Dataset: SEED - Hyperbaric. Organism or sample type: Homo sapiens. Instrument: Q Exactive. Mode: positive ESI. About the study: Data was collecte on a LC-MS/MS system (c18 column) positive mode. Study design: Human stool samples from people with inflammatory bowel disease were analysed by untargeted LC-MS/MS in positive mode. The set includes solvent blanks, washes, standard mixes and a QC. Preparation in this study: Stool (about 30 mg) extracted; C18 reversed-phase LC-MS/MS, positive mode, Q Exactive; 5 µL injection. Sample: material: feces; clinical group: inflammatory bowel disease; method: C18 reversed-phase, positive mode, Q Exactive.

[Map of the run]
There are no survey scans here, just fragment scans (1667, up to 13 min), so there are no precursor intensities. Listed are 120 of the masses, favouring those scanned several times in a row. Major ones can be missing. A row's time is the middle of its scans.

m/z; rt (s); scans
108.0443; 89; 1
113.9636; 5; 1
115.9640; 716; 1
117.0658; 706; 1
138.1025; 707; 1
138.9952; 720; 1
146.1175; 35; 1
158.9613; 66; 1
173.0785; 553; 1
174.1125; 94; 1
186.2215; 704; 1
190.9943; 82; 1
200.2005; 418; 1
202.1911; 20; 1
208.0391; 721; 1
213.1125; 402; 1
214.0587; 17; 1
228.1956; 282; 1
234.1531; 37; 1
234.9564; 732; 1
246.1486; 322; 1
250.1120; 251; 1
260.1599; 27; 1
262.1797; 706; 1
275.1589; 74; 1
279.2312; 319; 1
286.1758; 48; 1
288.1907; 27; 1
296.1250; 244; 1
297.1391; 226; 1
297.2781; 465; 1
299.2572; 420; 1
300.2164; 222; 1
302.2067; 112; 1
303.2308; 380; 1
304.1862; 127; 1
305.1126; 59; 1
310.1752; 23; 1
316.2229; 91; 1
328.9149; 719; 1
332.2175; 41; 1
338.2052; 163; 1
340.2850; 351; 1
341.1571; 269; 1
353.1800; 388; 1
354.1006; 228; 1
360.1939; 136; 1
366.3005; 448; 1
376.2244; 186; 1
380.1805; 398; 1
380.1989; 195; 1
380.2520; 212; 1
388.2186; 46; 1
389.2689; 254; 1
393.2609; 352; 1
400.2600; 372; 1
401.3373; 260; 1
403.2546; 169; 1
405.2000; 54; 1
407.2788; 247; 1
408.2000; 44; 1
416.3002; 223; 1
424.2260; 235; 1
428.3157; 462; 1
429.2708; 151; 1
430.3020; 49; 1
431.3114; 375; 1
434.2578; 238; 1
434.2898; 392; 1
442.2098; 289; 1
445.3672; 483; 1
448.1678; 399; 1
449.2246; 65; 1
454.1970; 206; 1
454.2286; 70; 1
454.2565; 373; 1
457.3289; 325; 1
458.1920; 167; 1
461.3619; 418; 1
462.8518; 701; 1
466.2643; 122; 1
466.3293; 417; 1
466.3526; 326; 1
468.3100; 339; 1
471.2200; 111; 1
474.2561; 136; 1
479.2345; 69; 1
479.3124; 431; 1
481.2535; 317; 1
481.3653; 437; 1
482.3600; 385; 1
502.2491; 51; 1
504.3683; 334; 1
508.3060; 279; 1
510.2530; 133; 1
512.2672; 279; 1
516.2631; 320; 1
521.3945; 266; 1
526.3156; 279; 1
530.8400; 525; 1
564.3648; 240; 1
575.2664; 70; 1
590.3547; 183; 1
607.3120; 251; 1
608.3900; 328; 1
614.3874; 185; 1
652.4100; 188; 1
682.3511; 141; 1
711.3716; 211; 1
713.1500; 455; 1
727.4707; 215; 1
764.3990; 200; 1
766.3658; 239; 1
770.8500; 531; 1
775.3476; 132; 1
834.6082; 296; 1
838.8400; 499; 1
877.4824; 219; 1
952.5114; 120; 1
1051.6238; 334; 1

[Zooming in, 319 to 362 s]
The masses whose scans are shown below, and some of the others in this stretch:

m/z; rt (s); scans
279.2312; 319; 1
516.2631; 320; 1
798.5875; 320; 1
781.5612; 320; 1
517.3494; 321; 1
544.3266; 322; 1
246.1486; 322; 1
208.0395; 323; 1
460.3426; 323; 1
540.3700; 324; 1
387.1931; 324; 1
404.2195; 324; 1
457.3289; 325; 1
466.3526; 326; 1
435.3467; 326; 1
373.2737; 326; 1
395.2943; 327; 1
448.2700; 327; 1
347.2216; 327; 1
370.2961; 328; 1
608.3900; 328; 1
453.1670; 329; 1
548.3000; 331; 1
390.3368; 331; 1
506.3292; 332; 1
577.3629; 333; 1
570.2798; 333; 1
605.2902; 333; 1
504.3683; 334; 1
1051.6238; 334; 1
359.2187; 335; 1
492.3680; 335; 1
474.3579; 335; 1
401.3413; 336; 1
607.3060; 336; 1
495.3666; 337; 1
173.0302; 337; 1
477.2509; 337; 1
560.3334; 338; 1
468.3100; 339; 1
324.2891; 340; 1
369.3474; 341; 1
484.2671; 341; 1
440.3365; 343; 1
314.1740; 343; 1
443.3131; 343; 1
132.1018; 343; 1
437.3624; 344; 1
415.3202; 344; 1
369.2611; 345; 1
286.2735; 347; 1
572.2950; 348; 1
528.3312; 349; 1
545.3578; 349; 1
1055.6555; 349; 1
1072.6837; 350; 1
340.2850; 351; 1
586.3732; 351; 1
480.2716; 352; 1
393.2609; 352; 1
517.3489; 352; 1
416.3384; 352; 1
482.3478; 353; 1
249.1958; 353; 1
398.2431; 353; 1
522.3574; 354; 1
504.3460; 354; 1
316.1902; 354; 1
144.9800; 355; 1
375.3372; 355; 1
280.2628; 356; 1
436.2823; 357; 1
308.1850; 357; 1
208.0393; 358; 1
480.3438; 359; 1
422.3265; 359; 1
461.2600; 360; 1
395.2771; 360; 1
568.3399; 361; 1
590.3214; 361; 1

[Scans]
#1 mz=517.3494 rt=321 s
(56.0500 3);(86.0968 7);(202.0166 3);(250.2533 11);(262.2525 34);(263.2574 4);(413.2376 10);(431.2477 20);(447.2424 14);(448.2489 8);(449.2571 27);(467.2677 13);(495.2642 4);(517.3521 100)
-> Small ions: 86.0968 C5H12N+, 56.0500 C3H6N+. Possible markers: 86.0968 (leucine or isoleucine immonium).

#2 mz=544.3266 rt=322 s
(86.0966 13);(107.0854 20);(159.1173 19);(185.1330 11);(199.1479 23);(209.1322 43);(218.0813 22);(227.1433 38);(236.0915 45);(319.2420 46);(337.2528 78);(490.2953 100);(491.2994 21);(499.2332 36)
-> C31H46NO7+; most likely C31H45NO7 as [M+H]+. No structure assigned.
Fragment ions: 86.0966: C5H12N+ | 107.0854: C8H11+ | 159.1173: C12H15+ | 185.1330: C14H17+ | 199.1479: C15H19+ | 209.1322: C16H17+ | 218.0813: C12H12NO3+ | 227.1433: C16H19O+ | 236.0915: C12H14NO4+ | 319.2420: C24H31+ | 337.2528: C24H33O+ | 490.2953: C31H40NO4+ (loss of 3 H2O)
Ranked candidates for C31H45NO7 [M+H]+: CC(CCC(=O)Nc1ccc(O)c(C(=O)O)c1)C1CCC2C3C(O)CC4CC(O)CCC4(C)C3CC(O)C12C (in silico) 0.19 | none of these 0.81

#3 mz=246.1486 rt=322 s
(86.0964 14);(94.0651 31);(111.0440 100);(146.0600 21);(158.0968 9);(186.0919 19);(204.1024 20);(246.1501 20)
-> Ion formula C15H20NO2+; adduct and structure open.
Fragment ions: 86.0964: C5H12N+ | 94.0651: C6H8N+ | 111.0440: C6H7O2+ | 146.0600: C9H8NO+ | 158.0968: C11H12N+ (loss of C4H8O2) | 186.0919: C12H12NO+ (loss of C3H8O) | 204.1024: C12H14NO2+ (loss of C3H6) | 246.1501: C15H20NO2+ precursor

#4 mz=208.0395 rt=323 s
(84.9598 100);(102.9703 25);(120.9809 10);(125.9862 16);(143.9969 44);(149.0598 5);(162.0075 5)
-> Probably not a sample metabolite as such: calcium adduct ion, CaC7H10N3O2+.

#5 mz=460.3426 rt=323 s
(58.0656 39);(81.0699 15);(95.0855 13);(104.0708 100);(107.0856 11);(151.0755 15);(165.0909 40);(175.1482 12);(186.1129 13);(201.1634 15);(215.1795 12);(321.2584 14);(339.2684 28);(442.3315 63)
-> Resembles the [M+H-2H2O]+ spectrum of Val-CA (CC(C)C(NC(=O)CCC(C)C1CCC2C3C(O)CC4CC(O)CCC4(C)C3CC(O)C12C)C(=O)O, m/z 472.3421); the precursor differs by -C. Ion formula C28H46NO4+. The formula is firmer than the structure.
Fragment ions: 58.0656: C3H8N+ | 95.0855: C7H11+ | 104.0708: C4H10NO2+ | 107.0856: C8H11+ | 175.1482: C13H19+ | 186.1129: C9H16NO3+ | 201.1634: C15H21+ | 215.1795: C16H23+ | 339.2684: C24H35O+ | 442.3315: C28H44NO3+ (loss of H2O)

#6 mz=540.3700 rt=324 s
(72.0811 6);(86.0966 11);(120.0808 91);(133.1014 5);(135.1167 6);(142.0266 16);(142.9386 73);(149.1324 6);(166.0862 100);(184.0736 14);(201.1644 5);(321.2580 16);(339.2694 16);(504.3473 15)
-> C33H50NO5+; most likely C33H49NO5 as [M+H]+. No structure assigned.
Fragment ions: 72.0811: C4H10N+ | 86.0966: C5H12N+ | 120.0808: C8H10N+ | 133.1014: C10H13+ | 135.1167: C10H15+ | 142.0266: C6H6O4+• | 149.1324: C11H17+ | 166.0862: C9H12NO2+ | 201.1644: C15H21+ | 321.2580: C24H33+ | 339.2694: C24H35O+ | 504.3473: C33H46NO3+ (loss of 2 H2O)

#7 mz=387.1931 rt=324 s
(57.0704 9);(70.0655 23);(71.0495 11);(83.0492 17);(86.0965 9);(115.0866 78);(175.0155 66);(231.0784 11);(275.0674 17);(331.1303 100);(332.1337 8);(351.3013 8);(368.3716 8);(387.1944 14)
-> Ion formula probably C21H27N2O5+. A better scan would help confirm this.
Fragment ions: 57.0704: C4H9+ | 70.0655: C4H8N+ | 71.0495: C4H7O+ | 83.0492: C5H7O+ | 86.0965: C5H12N+ | 115.0866: C5H11N2O+ | 275.0674: C13H11N2O5+ | 331.1303: C17H19N2O5+ (loss of C4H8) | 387.1944: C21H27N2O5+ precursor

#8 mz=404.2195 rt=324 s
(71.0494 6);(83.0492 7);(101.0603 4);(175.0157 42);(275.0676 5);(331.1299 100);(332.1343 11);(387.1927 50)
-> Likely metal adduct ion.

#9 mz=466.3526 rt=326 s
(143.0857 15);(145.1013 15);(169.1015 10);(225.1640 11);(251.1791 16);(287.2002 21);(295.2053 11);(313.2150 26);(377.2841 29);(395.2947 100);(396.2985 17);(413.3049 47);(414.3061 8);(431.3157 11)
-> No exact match. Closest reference: trihydroxycholestanoic acid, CC(CCCC(C)C1CCC2C3C(O)CC4CC(O)CCC4(C)C3CC(O)C12C)C(=O)O ([M+NH4]+ 468.3684), shifted by -2.0157 (-H2). That gives C27H44O5 ([M+NH4]+). Treat the relationship as a lead only.
Fragment ions: 143.0857: C11H11+ | 145.1013: C11H13+ | 169.1015: C13H13+ | 225.1640: C17H21+ | 251.1791: C19H23+ | 377.2841: C27H37O+ | 395.2947: C27H39O2+ | 413.3049: C27H41O3+ (loss of 2 H2O + NH3) | 431.3157: C27H43O4+ (loss of H2O + NH3)

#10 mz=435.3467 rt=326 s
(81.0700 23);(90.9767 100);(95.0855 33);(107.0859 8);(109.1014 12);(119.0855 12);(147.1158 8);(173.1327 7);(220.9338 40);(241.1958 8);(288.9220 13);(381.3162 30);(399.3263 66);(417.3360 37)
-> Ion formula probably C27H47O4+.
Fragment ions: 81.0700: C6H9+ | 95.0855: C7H11+ | 107.0859: C8H11+ | 109.1014: C8H13+ | 119.0855: C9H11+ | 173.1327: C13H17+ | 381.3162: C27H41O+ (loss of 3 H2O) | 399.3263: C27H43O2+ (loss of 2 H2O) | 417.3360: C27H45O3+ (loss of H2O)

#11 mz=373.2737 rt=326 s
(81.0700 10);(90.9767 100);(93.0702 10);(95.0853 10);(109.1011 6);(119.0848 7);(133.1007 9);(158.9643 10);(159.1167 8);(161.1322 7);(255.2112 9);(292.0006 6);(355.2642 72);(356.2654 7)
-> Ion formula C24H37O3+; adduct and structure open. Some main peaks are unassigned, so the spectrum may be mixed.

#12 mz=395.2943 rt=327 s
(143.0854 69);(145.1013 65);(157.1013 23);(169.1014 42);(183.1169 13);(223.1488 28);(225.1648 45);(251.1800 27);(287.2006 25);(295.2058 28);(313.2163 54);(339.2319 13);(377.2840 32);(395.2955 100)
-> Ion formula C27H39O2+; adduct and structure open. Class: Steroids and steroid derivatives.
Fragment ions: 143.0854: C11H11+ | 145.1013: C11H13+ | 157.1013: C12H13+ | 169.1014: C13H13+ | 183.1169: C14H15+ | 223.1488: C17H19+ | 225.1648: C17H21+ | 251.1800: C19H23+ | 287.2006: C19H27O2+ | 295.2058: C21H27O+ | 313.2163: C21H29O2+ (loss of C6H10) | 339.2319: C23H31O2+ (loss of C4H8) | 377.2840: C27H37O+ (loss of H2O) | 395.2955: C27H39O2+ precursor

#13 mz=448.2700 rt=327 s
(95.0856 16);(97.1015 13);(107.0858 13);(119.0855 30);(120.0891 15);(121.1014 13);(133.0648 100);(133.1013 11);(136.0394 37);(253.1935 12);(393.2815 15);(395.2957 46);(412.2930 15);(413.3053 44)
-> Precursor loses HCl to 412.2930. Small ions: 133.1013 C10H13+, 121.1014 C9H13+, 119.0855 C9H11+, 107.0858 C8H11+, 97.1015 C7H13+, 95.0856 C7H11+.

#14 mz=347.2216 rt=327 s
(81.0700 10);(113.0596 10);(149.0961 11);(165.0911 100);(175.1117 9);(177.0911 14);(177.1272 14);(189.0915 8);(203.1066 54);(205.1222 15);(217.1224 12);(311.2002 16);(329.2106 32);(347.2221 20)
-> Ion formula C21H31O4+; adduct and structure open. May be an in-source fragment.
Fragment ions: 81.0700: C6H9+ | 113.0596: C6H9O2+ | 149.0961: C10H13O+ | 165.0911: C10H13O2+ | 175.1117: C12H15O+ | 177.0911: C11H13O2+ | 177.1272: C12H17O+ | 189.0915: C12H13O2+ | 203.1066: C13H15O2+ | 205.1222: C13H17O2+ | 217.1224: C14H17O2+ | 311.2002: C21H27O2+ (loss of 2 H2O) | 329.2106: C21H29O3+ (loss of H2O) | 347.2221: C21H31O4+ precursor

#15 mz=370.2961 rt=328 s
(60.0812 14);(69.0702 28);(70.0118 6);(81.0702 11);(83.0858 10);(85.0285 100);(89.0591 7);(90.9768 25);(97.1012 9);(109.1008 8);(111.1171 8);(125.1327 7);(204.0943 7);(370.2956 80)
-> Ion formula C21H40NO4+; adduct and structure open.
Fragment ions: 60.0812: C3H10N+ | 69.0702: C5H9+ | 81.0702: C6H9+ | 83.0858: C6H11+ | 85.0285: C4H5O2+ | 97.1012: C7H13+ | 109.1008: C8H13+ | 111.1171: C8H15+ | 125.1327: C9H17+ | 370.2956: C21H40NO4+ precursor

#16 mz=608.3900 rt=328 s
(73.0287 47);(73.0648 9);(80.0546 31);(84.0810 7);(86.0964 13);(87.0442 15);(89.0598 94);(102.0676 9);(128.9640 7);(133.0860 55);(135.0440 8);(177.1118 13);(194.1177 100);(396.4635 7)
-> Ion formula probably C32H54N3O8+. This ion alone may not settle the call.
Fragment ions: 73.0287: C3H5O2+ | 73.0648: C4H9O+ | 84.0810: C5H10N+ | 86.0964: C5H12N+ | 87.0442: C4H7O2+ | 135.0440: C8H7O2+ | 194.1177: C11H16NO2+

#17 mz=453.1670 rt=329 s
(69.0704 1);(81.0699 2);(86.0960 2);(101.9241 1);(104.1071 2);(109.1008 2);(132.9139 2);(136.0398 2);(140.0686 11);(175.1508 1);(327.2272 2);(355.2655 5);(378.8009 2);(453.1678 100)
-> Small ions: 109.1008 C8H13+, 104.1071 C5H14NO+, 86.0960 C5H12N+, 81.0699 C6H9+, 69.0704 C5H9+. Possible markers: 104.1071 (choline), 86.0960 (leucine or isoleucine immonium).

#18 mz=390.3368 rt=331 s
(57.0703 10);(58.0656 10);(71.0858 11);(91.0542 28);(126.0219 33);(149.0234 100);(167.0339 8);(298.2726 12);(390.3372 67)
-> C25H44NO2+; most likely C25H44NO2 as [M]+. No structure assigned. Some main peaks are unassigned, so the spectrum may be mixed.

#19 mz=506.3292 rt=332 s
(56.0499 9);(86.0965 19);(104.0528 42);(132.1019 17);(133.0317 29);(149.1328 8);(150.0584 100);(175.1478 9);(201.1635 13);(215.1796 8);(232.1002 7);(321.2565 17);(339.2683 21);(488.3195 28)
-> Ion formula C29H48NO4S+; adduct and structure open.
Fragment ions: 56.0499: C3H6N+ | 86.0965: C5H12N+ | 104.0528: C4H10NS+ | 132.1019: C6H14NO2+ | 133.0317: C5H9O2S+ | 149.1328: C11H17+ | 150.0584: C5H12NO2S+ | 175.1478: C13H19+ | 201.1635: C15H21+ | 215.1796: C16H23+ | 232.1002: C10H18NO3S+ | 321.2565: C24H33+ | 339.2683: C24H35O+ | 488.3195: C29H46NO3S+ (loss of H2O)

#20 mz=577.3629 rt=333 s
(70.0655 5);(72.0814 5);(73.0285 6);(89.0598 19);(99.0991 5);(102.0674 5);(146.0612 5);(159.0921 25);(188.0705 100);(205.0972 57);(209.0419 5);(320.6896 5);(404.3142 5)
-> Tentatively CC(CCC(=O)NC(Cc1c[nH]c2ccccc12)C(=O)O)C1CCC2C3C(=O)CC4CC(O)CCC4(C)C3CCC12C or a related isomer (C35H48N2O5, [M+H]+).
Fragment ions: 70.0655: C4H8N+ | 72.0814: C4H10N+ | 73.0285: C3H5O2+ | 159.0921: C10H11N2+ | 188.0705: C11H10NO2+ | 205.0972: C11H13N2O2+ | 404.3142: C25H42NO3+
Ranked candidates for C35H48N2O5 [M+H]+: CC(CCC(=O)NC(Cc1c[nH]c2ccccc12)C(=O)O)C1CCC2C3C(=O)CC4CC(O)CCC4(C)C3CCC12C 0.24 | CC(CCC(=O)NC(Cc1c[nH]c2ccccc12)C(=O)O)C1CCC2C3CCC4CC(=O)CCC4(C)C3CC(O)C12C (in silico) 0.03 | none of these 0.73

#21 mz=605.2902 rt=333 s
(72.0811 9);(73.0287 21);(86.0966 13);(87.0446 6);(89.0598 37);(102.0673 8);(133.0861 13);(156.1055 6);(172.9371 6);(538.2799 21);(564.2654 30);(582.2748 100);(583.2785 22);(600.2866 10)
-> Small ions: 133.0861 C6H13O3+, 89.0598 C4H9O2+, 87.0446 C4H7O2+, 86.0966 C5H12N+, 73.0287 C3H5O2+, 72.0811 C4H10N+. Possible markers: 89.0598 (polyethylene glycol unit).

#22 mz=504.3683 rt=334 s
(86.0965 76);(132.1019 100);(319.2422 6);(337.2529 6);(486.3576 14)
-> C30H50NO5+; most likely C30H49NO5 as [M+H]+. No structure assigned.
Fragment ions: 86.0965: C5H12N+ | 132.1019: C6H14NO2+ | 486.3576: C30H48NO4+ (loss of H2O)
Ranked candidates for C30H49NO5 [M+H]+: 7-oxoisoleucinolithocholic acid, CCC(C)C(NC(=O)CCC(C)C1CCC2C3C(=O)CC4CC(O)CCC4(C)C3CCC12C)C(=O)O 0.24 | 7-oxoleucinolithocholic acid, CC(C)CC(NC(=O)CCC(C)C1CCC2C3C(=O)CC4CC(O)CCC4(C)C3CCC12C)C(=O)O 0.15 | none of these 0.61

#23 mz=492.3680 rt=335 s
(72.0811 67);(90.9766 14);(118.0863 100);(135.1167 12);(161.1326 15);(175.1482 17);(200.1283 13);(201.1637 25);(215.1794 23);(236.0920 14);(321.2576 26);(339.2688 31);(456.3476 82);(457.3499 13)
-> [M+H]+ of Val-UDCA (C29H49NO5); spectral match. CC(C)C(NC(=O)CCC(C)C1CCC2C3C(O)CC4CC(O)CCC4(C)C3CCC12C)C(=O)O The spectrum does not separate it from Val-HDCA (CC(C)C(NC(=O)CCC(C)C1CCC2C3CC(O)C4CC(O)CCC4(C)C3CCC12C)C(=O)O).
Fragment ions: 118.0863: C5H12NO2+ | 135.1167: C10H15+ | 161.1326: C12H17+ | 175.1482: C13H19+ | 200.1283: C10H18NO3+ | 201.1637: C15H21+ | 215.1794: C16H23+ | 456.3476: C29H46NO3+ (loss of 2 H2O)

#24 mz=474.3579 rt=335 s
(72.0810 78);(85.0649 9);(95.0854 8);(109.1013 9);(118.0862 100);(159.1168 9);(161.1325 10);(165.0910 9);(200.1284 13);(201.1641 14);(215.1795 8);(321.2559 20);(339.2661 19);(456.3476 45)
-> Comes out with scan 23, and together they fit one molecule, C29H49NO5, as [M+H]+ there and [M+H-H2O]+ here. That would make the ion C29H48NO4+.
Fragment ions: 72.0810: C4H10N+ | 85.0649: C5H9O+ | 95.0854: C7H11+ | 109.1013: C8H13+ | 118.0862: C5H12NO2+ | 159.1168: C12H15+ | 161.1325: C12H17+ | 165.0910: C10H13O2+ | 200.1284: C10H18NO3+ | 201.1641: C15H21+ | 215.1795: C16H23+ | 456.3476: C29H46NO3+ (loss of H2O)

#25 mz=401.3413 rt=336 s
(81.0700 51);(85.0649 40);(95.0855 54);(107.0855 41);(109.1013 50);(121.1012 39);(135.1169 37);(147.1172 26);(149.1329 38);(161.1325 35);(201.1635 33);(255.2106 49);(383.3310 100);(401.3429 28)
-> Ion formula C27H45O2+; adduct and structure open.
Fragment ions: 81.0700: C6H9+ | 85.0649: C5H9O+ | 95.0855: C7H11+ | 107.0855: C8H11+ | 109.1013: C8H13+ | 121.1012: C9H13+ | 135.1169: C10H15+ | 147.1172: C11H15+ | 149.1329: C11H17+ | 161.1325: C12H17+ | 201.1635: C15H21+ | 255.2106: C19H27+ | 383.3310: C27H43O+ (loss of H2O) | 401.3429: C27H45O2+ precursor

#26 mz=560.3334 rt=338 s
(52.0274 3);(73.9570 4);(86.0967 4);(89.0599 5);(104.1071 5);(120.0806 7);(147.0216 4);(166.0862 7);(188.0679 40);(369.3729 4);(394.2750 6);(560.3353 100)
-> Ion formula probably C33H47NNaO5+.
Fragment ions: 86.0967: C5H12N+ | 104.1071: C5H14NO+ | 120.0806: C8H10N+ | 166.0862: C9H12NO2+ | 188.0679: C9H11NNaO2+ | 394.2750: C26H36NO2+ | 560.3353: C33H47NNaO5+ precursor
Ranked candidates for C33H47NO5 [M+Na]+: 7-oxophenylalaninolithocholic acid, CC(CCC(=O)NC(Cc1ccccc1)C(=O)O)C1CCC2C3C(=O)CC4CC(O)CCC4(C)C3CCC12C 0.22 | none of these 0.78

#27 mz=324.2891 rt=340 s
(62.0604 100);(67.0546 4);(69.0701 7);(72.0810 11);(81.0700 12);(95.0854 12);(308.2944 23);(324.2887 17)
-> NAE 18:2, C20H37NO2, [M+H]+; N-acylethanolamine by its class-specific fragments.
Fragment ions: 62.0604: C2H8NO+ | 67.0546: C5H7+ | 69.0701: C5H9+ | 72.0810: C4H10N+ | 81.0700: C6H9+ | 95.0854: C7H11+ | 324.2887: C20H38NO2+ precursor

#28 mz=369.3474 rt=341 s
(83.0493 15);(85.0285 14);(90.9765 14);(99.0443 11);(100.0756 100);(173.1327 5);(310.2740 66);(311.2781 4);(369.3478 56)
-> Ion formula C22H45N2O2+; adduct and structure open.
Fragment ions: 83.0493: C5H7O+ | 85.0285: C4H5O2+ | 99.0443: C5H7O2+ | 100.0756: C5H10NO+ | 173.1327: C13H17+ | 310.2740: C19H36NO2+ (loss of C3H9N) | 369.3478: C22H45N2O2+ precursor

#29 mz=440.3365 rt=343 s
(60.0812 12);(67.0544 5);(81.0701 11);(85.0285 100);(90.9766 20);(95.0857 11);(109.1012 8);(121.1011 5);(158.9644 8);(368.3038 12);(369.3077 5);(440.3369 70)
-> CAR 18:2;O, C25H45NO5, [M+H]+; acylcarnitine by its class-specific fragments.
Fragment ions: 60.0812: C3H10N+ | 67.0544: C5H7+ | 81.0701: C6H9+ | 85.0285: C4H5O2+ | 95.0857: C7H11+ | 109.1012: C8H13+ | 121.1011: C9H13+ | 440.3369: C25H46NO5+ precursor

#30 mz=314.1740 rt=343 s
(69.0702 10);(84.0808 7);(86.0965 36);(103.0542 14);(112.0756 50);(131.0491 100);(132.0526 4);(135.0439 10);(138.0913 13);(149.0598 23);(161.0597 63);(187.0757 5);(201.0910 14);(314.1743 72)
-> Ion formula C19H24NO3+; adduct and structure open.
Fragment ions: 69.0702: C5H9+ | 84.0808: C5H10N+ | 86.0965: C5H12N+ | 103.0542: C8H7+ | 112.0756: C6H10NO+ | 131.0491: C9H7O+ | 135.0439: C8H7O2+ | 138.0913: C8H12NO+ | 149.0598: C9H9O2+ | 161.0597: C10H9O2+ | 187.0757: C12H11O2+ | 201.0910: C13H13O2+ | 314.1743: C19H24NO3+ precursor

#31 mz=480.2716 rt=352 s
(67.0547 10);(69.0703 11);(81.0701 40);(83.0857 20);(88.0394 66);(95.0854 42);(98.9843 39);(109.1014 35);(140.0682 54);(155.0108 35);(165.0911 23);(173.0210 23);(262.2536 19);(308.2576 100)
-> Ion formula probably C22H43NO8P+.
Fragment ions: 67.0547: C5H7+ | 69.0703: C5H9+ | 81.0701: C6H9+ | 83.0857: C6H11+ | 88.0394: C3H6NO2+ | 95.0854: C7H11+ | 98.9843: H4O4P+ | 109.1014: C8H13+ | 155.0108: C3H8O5P+ | 165.0911: C10H13O2+ | 173.0210: C3H10O6P+ | 262.2536: C18H32N+ | 308.2576: C19H34NO2+

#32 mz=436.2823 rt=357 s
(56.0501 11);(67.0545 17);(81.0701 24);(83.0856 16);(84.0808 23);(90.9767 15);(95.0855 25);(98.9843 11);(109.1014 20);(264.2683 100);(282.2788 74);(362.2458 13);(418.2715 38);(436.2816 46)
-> Likely the lipid LPE O-16:2 (C21H42NO6P, [M+H]+).
Fragment ions: 56.0501: C3H6N+ | 67.0545: C5H7+ | 81.0701: C6H9+ | 83.0856: C6H11+ | 84.0808: C5H10N+ | 95.0855: C7H11+ | 98.9843: H4O4P+ | 109.1014: C8H13+ | 264.2683: C18H34N+ | 282.2788: C18H36NO+ | 362.2458: C18H37NO4P+ (loss of C3H6O2) | 418.2715: C21H41NO5P+ (loss of H2O) | 436.2816: C21H43NO6P+ precursor

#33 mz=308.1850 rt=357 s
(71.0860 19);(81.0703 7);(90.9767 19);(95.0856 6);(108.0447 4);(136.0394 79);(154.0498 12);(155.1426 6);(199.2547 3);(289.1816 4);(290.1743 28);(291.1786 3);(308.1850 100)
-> [M+H]+ of C17H25NO4; best candidate, uncertain: 5-(decanoylamino)-2-hydroxybenzoic acid, CCCCCCCCCC(=O)Nc1ccc(O)c(C(=O)O)c1. Class: Benzene and substituted derivatives.
Fragment ions: 71.0860: C5H11+ | 81.0703: C6H9+ | 95.0856: C7H11+ | 108.0447: C6H6NO+ | 136.0394: C7H6NO2+ | 154.0498: C7H8NO3+ | 155.1426: C10H19O+ | 290.1743: C17H24NO3+ (loss of H2O) | 308.1850: C17H26NO4+ precursor
Ranked candidates for C17H25NO4 [M+H]+: 5-(decanoylamino)-2-hydroxybenzoic acid, CCCCCCCCCC(=O)Nc1ccc(O)c(C(=O)O)c1 0.69 | none of these 0.31

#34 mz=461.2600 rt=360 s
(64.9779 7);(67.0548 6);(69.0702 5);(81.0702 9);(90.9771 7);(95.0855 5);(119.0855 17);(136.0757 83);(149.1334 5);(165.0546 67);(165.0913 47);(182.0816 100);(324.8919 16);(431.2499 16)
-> Precursor loses CH2O to 431.2499. Small ions: 165.0913 C10H13O2+, 136.0757 C8H10NO+, 119.0855 C9H11+, 81.0702 C6H9+, 69.0702 C5H9+, 67.0548 C5H7+. Possible markers: 136.0757 (tyrosine immonium).

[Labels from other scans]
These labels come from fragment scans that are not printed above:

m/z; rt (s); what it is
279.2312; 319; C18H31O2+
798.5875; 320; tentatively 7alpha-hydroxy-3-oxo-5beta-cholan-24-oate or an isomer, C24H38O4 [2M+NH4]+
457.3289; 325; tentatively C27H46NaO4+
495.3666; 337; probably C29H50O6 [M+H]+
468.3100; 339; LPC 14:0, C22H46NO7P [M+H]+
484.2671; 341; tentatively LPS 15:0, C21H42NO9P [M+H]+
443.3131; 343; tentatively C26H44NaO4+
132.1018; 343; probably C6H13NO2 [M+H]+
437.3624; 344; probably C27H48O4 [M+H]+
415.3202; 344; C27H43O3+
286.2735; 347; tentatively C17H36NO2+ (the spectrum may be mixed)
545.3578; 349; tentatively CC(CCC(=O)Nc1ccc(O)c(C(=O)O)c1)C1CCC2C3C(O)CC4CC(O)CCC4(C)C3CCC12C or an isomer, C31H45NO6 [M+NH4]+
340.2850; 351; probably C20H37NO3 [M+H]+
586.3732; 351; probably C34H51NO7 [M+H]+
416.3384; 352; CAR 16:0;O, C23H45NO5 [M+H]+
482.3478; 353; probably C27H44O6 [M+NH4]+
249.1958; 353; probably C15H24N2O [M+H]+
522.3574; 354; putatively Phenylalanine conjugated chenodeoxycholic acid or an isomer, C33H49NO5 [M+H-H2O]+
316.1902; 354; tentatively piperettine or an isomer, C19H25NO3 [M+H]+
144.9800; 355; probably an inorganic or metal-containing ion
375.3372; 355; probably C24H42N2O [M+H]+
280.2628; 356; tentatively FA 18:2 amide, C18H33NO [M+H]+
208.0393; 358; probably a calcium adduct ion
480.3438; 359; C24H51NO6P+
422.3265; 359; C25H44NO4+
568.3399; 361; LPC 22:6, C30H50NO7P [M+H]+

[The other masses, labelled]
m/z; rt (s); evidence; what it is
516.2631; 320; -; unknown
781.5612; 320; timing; probably [2M+H]+ of the molecule that gives 798.5875 (tentatively 7alpha-hydroxy-3-oxo-5beta-cholan-24-oate or an isomer)
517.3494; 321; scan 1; unknown
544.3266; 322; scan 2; probably C31H45NO7 [M+H]+
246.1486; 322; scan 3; C15H20NO2+
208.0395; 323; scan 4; probably a calcium adduct ion
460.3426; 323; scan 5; C28H46NO4+
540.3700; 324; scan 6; probably C33H49NO5 [M+H]+
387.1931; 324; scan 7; tentatively C21H27N2O5+
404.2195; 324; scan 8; probably a metal adduct ion
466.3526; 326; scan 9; probably C27H44O5 [M+NH4]+
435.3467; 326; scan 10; tentatively C27H47O4+
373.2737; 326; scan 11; probably C24H37O3+ (the spectrum may be mixed)
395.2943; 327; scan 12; C27H39O2+
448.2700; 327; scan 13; unknown
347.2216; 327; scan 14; C21H31O4+
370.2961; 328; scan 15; C21H40NO4+
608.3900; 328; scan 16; tentatively C32H54N3O8+
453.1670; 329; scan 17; unknown
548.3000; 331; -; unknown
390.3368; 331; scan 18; probably C25H44NO2 [M]+ (the spectrum may be mixed)
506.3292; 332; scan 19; C29H48NO4S+
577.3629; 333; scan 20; tentatively CC(CCC(=O)NC(Cc1c[nH]c2ccccc12)C(=O)O)C1CCC2C3C(=O)CC4CC(O)CCC4(C)C3CCC12C or an isomer, C35H48N2O5 [M+H]+
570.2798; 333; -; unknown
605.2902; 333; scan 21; unknown
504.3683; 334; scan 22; probably C30H49NO5 [M+H]+
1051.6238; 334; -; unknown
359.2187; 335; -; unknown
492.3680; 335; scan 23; putatively Val-UDCA or an isomer, C29H49NO5 [M+H]+
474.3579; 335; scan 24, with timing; probably [M+H-H2O]+ of the molecule that gives 492.3680 (putatively Val-UDCA or an isomer)
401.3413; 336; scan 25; C27H45O2+
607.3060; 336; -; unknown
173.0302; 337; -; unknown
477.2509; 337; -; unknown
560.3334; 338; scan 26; tentatively C33H47NNaO5+
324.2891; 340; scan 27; NAE 18:2, C20H37NO2 [M+H]+
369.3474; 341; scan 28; C22H45N2O2+
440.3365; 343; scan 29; CAR 18:2;O, C25H45NO5 [M+H]+
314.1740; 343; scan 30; C19H24NO3+
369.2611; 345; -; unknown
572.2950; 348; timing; probably [M+2Na-H]+ of the molecule that gives 545.3578 (C31H45NO6)
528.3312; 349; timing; probably [M+H]+ of the molecule that gives 545.3578 (C31H45NO6)
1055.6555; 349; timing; probably [2M+H]+ of the molecule that gives 545.3578 (C31H45NO6)
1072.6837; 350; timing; probably [2M+NH4]+ of the molecule that gives 545.3578 (C31H45NO6)
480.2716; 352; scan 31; tentatively C22H43NO8P+
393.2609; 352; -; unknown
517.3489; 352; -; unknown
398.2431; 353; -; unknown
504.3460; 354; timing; probably [M+H-2H2O]+ of the molecule that gives 522.3574 (C33H49NO5)
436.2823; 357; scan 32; likely LPE O-16:2, C21H42NO6P [M+H]+
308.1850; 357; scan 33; tentatively 5-(decanoylamino)-2-hydroxybenzoic acid, C17H25NO4 [M+H]+
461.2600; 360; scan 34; unknown
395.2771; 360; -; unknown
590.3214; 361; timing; probably [M+Na]+ of the molecule that gives 568.3399 (LPC 22:6)

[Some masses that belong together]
- At 320 s, 2 masses probably come from one molecule, tentatively 7alpha-hydroxy-3-oxo-5beta-cholan-24-oate or an isomer (C24H38O4): 798.5875 [2M+NH4]+ and 781.5612 [2M+H]+.
- At 335 s, 2 masses probably come from one molecule, putatively Val-UDCA or an isomer (C29H49NO5): 492.3680 [M+H]+ and 474.3579 [M+H-H2O]+.
- At 349 s, 5 masses probably come from one molecule, tentatively CC(CCC(=O)Nc1ccc(O)c(C(=O)O)c1)C1CCC2C3C(O)CC4CC(O)CCC4(C)C3CCC12C or an isomer (C31H45NO6): 545.3578 [M+NH4]+, 528.3312 [M+H]+, 572.2950 [M+2Na-H]+, 1055.6555 [2M+H]+ and 1072.6837 [2M+NH4]+.
- At 354 s, 2 masses probably come from one molecule, putatively Phenylalanine conjugated chenodeoxycholic acid or an isomer (C33H49NO5): 522.3574 [M+H-H2O]+ and 504.3460 [M+H-2H2O]+.
- At 361 s, 2 masses probably come from one molecule, LPC 22:6 (C30H50NO7P): 568.3399 [M+H]+ and 590.3214 [M+Na]+.